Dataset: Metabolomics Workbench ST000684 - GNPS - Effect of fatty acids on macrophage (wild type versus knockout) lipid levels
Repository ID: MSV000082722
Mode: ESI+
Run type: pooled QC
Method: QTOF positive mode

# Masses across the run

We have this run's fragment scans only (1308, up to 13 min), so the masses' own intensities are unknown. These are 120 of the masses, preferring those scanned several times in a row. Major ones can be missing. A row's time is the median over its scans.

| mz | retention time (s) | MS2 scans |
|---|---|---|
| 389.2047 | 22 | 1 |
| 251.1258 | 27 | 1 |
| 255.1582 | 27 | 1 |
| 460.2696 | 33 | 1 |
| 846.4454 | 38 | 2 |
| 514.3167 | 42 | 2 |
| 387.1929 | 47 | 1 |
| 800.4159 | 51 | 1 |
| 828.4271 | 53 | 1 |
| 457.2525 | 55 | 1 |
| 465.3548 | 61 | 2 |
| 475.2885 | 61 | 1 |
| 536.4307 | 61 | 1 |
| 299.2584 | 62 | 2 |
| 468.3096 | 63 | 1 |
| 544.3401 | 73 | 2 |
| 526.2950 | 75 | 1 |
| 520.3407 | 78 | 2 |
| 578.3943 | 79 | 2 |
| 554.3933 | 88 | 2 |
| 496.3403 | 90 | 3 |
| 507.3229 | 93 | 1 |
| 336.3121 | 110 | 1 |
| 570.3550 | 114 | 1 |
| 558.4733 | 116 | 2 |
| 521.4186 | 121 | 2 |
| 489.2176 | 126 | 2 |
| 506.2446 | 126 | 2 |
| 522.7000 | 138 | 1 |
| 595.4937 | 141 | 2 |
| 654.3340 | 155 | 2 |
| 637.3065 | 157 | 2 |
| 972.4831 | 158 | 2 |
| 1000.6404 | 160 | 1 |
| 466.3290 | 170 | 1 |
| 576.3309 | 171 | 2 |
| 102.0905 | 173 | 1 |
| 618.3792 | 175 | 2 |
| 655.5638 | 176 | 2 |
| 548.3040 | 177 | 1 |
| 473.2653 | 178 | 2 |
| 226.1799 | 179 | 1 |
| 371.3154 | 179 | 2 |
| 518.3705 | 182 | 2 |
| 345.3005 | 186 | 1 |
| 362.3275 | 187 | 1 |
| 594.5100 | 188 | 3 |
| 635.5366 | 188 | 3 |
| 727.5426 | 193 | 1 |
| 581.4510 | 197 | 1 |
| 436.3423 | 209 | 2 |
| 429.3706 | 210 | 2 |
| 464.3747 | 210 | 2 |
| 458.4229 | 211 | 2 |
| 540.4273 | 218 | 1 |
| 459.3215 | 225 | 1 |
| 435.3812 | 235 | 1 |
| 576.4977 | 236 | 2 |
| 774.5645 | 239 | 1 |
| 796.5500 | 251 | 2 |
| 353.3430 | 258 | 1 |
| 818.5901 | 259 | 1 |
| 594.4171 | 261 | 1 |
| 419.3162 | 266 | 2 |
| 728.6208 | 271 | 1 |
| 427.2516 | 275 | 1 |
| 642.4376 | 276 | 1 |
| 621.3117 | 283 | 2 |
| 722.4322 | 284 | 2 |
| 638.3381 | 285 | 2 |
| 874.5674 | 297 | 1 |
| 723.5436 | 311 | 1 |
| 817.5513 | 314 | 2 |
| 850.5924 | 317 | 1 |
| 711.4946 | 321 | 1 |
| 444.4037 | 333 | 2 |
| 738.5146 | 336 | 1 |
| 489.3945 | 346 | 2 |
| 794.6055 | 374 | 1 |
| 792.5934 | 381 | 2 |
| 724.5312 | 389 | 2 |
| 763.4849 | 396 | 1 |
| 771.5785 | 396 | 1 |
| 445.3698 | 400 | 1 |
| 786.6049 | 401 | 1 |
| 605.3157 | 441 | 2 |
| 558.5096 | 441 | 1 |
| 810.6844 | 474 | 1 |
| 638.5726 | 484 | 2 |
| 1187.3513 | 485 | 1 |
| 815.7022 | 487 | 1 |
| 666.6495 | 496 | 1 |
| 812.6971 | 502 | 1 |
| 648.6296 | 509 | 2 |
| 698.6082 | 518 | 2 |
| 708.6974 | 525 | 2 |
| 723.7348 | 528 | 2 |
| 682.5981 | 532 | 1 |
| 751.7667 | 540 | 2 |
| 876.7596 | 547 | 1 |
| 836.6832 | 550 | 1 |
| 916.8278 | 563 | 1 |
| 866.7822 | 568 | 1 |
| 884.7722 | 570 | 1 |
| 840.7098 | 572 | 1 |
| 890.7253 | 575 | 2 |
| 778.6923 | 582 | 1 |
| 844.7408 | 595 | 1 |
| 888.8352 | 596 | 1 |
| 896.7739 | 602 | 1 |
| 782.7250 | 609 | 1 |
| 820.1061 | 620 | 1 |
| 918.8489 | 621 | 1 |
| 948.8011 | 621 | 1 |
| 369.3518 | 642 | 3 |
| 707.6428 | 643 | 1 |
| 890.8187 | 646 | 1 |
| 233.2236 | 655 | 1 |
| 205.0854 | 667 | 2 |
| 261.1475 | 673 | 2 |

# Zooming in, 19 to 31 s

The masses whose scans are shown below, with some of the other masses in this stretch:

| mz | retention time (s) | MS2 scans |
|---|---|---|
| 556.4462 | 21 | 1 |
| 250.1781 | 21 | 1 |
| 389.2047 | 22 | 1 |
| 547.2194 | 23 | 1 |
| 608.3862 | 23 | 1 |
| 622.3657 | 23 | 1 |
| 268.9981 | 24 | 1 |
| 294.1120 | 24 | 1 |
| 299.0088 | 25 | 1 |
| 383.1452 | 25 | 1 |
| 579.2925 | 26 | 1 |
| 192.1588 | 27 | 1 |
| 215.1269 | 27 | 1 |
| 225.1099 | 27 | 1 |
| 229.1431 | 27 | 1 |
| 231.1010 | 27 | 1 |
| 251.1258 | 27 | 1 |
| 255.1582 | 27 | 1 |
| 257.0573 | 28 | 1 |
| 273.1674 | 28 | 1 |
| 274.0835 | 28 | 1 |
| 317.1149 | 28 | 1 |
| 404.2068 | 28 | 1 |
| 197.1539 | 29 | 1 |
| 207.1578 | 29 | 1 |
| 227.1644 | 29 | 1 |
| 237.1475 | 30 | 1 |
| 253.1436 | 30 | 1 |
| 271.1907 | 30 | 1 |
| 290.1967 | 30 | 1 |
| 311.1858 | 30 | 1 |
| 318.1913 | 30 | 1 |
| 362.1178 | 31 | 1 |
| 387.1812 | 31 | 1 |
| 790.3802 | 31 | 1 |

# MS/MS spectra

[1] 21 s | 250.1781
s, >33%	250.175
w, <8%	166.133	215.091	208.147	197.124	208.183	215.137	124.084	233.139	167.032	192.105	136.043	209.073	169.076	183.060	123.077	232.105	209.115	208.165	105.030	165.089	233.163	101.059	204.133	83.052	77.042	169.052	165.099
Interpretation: No annotation.

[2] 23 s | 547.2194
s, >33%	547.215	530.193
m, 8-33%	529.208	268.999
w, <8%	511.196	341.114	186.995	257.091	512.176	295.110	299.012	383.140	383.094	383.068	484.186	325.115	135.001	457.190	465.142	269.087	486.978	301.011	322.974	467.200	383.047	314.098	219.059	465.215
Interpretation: Likely formula C29H30N4O7 ([M+H]+, ion C29H31N4O7+).
Annotated peaks: 219.059 C7H11N2O6+; 257.091 C14H13N2O3+; 269.087 C10H13N4O5+; 295.110 C22H15O+; 314.098 C12H16N3O7+; 325.115 C13H17N4O6+; 341.114 C18H17N2O5+; 465.215 C25H29N4O5+ (loss of C4H2O2); 484.186 C28H26N3O5+ (loss of CH5NO2); 511.196 C29H27N4O5+ (loss of 2 H2O); 529.208 C29H29N4O6+ (loss of H2O); 530.193 C29H28N3O7+ (loss of NH3); 547.215 C29H31N4O7+ (precursor)

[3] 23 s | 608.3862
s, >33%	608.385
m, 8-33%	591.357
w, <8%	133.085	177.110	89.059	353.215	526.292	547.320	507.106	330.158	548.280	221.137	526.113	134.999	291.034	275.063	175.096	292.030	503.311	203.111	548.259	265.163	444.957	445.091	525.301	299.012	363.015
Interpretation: Tentatively HO-PEG13-OH, OCCOCCOCCOCCOCCOCCOCCOCCOCCOCCOCCOCCOCCO (C26H54O14, [M+NH4]+). Class: Organooxygen compounds.
Candidates for C26H54O14 [M+NH4]+, with the chance of each: HO-PEG13-OH, OCCOCCOCCOCCOCCOCCOCCOCCOCCOCCOCCOCCOCCO 0.66; not listed 0.34
Annotated peaks: 89.059 C4H9O2+; 133.085 C6H13O3+; 221.137 C10H21O5+; 591.357 C26H55O14+ (loss of NH3); 608.385 C26H58NO14+ (precursor)

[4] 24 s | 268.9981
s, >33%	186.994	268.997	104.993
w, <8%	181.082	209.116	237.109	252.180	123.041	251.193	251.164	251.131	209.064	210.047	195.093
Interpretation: Probably not a sample metabolite as such: salt cluster ion, C6H9O6Na4+. This scan alone may not settle the call.

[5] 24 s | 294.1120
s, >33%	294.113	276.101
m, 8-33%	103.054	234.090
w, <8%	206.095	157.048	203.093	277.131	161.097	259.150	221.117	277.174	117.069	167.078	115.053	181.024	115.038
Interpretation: Formula C18H15NO3, ion [M+H]+. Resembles oxaprozin (O=C(O)CCc1nc(-c2ccccc2)c(-c2ccccc2)o1) but not peak for peak; possibly an isomer. (Organoheterocyclic compounds / Azoles).
Annotated peaks: 103.054 C8H7+; 117.069 C9H9+; 206.095 C15H12N+ (loss of C3H4O3); 234.090 C16H12NO+ (loss of C2H4O2); 276.101 C18H14NO2+ (loss of H2O); 294.113 C18H16NO3+ (precursor)

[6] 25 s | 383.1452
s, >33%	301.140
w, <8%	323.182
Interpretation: Tentative formulas, best first: C17H23N2O8+, score 0.29.

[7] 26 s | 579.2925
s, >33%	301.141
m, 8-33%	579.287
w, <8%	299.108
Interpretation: Best ion formula, uncertain: C32H44NaO8+. This scan alone may not settle the call.

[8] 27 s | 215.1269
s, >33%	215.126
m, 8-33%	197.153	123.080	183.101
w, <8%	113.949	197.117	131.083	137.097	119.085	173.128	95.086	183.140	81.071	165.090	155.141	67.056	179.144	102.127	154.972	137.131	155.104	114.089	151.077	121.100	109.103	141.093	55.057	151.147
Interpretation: Best ion formula, uncertain: C11H19O4+. This scan alone may not settle the call.

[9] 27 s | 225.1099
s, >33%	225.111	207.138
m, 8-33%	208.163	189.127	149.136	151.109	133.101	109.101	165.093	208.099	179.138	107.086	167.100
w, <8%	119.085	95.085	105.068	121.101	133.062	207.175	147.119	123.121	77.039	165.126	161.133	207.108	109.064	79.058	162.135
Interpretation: Mass differences fit C2H2O3 to 151.109. Fragments with one fitting formula: 133.101 C10H13+, 119.085 C9H11+, 109.101 C8H13+, 95.085 C7H11+.

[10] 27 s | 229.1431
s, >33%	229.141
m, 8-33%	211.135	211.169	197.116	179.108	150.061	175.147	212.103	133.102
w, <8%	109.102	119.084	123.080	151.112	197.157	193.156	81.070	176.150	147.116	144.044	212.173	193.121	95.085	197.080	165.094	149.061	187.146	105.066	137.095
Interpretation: Mass differences fit CH4O to 197.116, 2 H2O to 193.121. Fragments with one fitting formula: 109.102 C8H13+, 95.085 C7H11+, 81.070 C6H9+.

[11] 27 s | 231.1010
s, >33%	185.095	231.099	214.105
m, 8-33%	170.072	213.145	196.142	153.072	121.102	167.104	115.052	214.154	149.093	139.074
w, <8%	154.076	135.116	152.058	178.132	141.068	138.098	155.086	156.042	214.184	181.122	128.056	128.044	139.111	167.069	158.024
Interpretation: Mass differences fit CH2O2 to 185.095. Fragments with one fitting formula: 155.086 C12H11+.

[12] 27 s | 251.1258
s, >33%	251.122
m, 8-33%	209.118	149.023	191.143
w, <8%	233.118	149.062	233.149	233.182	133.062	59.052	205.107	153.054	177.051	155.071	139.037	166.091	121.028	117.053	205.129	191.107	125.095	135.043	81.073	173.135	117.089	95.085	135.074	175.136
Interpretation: Fragments with one fitting formula: 155.071 C8H11O3+, 117.053 C5H9O3+, 95.085 C7H11+.

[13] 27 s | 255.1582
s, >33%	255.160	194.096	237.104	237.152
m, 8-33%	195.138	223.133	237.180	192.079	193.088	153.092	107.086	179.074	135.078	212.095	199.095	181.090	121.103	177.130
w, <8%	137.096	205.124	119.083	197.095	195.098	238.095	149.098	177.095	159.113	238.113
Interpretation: Mass differences fit C4H8 to 199.095. Fragments with one fitting formula: 107.086 C8H11+.

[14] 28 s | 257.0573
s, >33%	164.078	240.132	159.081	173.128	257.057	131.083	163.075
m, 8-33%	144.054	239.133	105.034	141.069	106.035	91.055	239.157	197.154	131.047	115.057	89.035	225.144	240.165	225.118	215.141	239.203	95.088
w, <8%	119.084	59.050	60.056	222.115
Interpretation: Fragments with one fitting formula: 91.055 C7H7+.

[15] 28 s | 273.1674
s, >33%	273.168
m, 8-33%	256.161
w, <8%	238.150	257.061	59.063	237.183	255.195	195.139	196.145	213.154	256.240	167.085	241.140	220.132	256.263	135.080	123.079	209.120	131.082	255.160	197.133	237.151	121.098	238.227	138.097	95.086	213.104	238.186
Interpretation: Mass differences fit CH4O to 241.140. Fragments with one fitting formula: 95.086 C7H11+.

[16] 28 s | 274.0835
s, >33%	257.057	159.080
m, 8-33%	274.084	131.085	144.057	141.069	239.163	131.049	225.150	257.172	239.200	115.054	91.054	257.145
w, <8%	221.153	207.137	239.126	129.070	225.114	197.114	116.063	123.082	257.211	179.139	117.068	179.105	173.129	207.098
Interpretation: Best ion formula, uncertain: C11H17NO5P+.
Annotated peaks: 91.054 C7H7+; 115.054 C9H7+; 129.070 C10H9+; 131.049 C9H7O+; 131.085 C10H11+; 141.069 C11H9+; 257.057 C11H14O5P+ (loss of NH3); 274.084 C11H17NO5P+ (precursor)

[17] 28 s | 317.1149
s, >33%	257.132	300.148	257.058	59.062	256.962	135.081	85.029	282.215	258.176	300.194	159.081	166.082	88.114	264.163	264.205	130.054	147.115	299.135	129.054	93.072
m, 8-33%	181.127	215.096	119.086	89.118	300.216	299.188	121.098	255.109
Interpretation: Fragments with one fitting formula: 135.081 C9H11O+, 119.086 C9H11+, 85.029 C4H5O2+.

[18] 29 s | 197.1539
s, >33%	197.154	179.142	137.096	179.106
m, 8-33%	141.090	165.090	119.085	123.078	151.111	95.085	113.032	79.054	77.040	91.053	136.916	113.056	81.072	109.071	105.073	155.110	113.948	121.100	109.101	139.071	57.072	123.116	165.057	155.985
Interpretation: Mass differences fit H2O to 179.142, C2H6O to 151.111, C4H8 to 141.090. Fragments with one fitting formula: 137.096 C9H13O+, 123.116 C9H15+, 109.101 C8H13+, 95.085 C7H11+, 79.054 C6H7+.

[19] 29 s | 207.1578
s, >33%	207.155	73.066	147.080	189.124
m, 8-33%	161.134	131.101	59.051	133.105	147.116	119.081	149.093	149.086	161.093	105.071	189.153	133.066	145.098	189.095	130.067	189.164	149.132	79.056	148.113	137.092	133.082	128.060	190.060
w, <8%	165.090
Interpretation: Unknown.

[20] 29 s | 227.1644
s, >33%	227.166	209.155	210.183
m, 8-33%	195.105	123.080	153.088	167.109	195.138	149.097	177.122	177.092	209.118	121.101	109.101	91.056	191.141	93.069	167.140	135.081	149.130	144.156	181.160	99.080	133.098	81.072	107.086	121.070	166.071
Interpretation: Mass differences fit CH4O to 195.138, 2 H2O to 191.141. Fragments with one fitting formula: 121.101 C9H13+, 109.101 C8H13+.

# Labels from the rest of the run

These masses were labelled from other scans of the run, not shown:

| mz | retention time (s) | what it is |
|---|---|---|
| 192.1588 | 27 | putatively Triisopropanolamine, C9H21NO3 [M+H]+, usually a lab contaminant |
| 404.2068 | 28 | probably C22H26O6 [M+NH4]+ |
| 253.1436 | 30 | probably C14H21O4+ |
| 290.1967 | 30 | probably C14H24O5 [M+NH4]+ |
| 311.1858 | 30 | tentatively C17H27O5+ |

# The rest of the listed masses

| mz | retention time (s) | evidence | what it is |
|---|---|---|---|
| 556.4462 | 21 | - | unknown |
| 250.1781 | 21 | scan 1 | unknown |
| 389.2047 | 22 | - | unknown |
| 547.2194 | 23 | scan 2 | probably C29H30N4O7 [M+H]+ |
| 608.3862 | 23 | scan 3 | tentatively HO-PEG13-OH, C26H54O14 [M+NH4]+, usually a lab contaminant |
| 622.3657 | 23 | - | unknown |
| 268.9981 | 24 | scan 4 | probably a salt cluster ion |
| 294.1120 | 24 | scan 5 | tentatively oxaprozin or an isomer, C18H15NO3 [M+H]+ |
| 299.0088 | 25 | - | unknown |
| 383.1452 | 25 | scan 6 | unknown |
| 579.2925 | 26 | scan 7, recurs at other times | tentatively C32H44NaO8+ (perhaps background, or a peak's tail) |
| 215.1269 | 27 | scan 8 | tentatively C11H19O4+ |
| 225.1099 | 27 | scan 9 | unknown |
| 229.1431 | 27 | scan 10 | unknown |
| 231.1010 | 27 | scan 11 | unknown |
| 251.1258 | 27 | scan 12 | unknown |
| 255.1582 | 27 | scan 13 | unknown |
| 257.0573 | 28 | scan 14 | unknown |
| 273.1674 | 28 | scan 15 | unknown |
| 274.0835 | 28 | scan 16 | tentatively C11H17NO5P+ |
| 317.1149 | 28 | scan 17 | unknown |
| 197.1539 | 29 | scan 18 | unknown |
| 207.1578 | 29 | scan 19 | unknown |
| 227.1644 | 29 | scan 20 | unknown |
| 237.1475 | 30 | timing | probably [M+H-2H2O]+ of the molecule that gives 290.1967 (C14H24O5) |
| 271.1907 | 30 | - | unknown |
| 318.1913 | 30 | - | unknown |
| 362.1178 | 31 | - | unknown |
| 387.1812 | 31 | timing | probably [M+H]+ of the molecule that gives 404.2068 (C22H26O6) |
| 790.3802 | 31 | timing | probably [2M+NH4]+ of the molecule that gives 404.2068 (C22H26O6) |

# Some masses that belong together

- At 28 s, 3 masses probably come from one molecule, C22H26O6: 404.2068 [M+NH4]+, 387.1812 [M+H]+ and 790.3802 [2M+NH4]+.
- At 30 s, 2 masses probably come from one molecule, C14H24O5: 290.1967 [M+NH4]+ and 237.1475 [M+H-2H2O]+.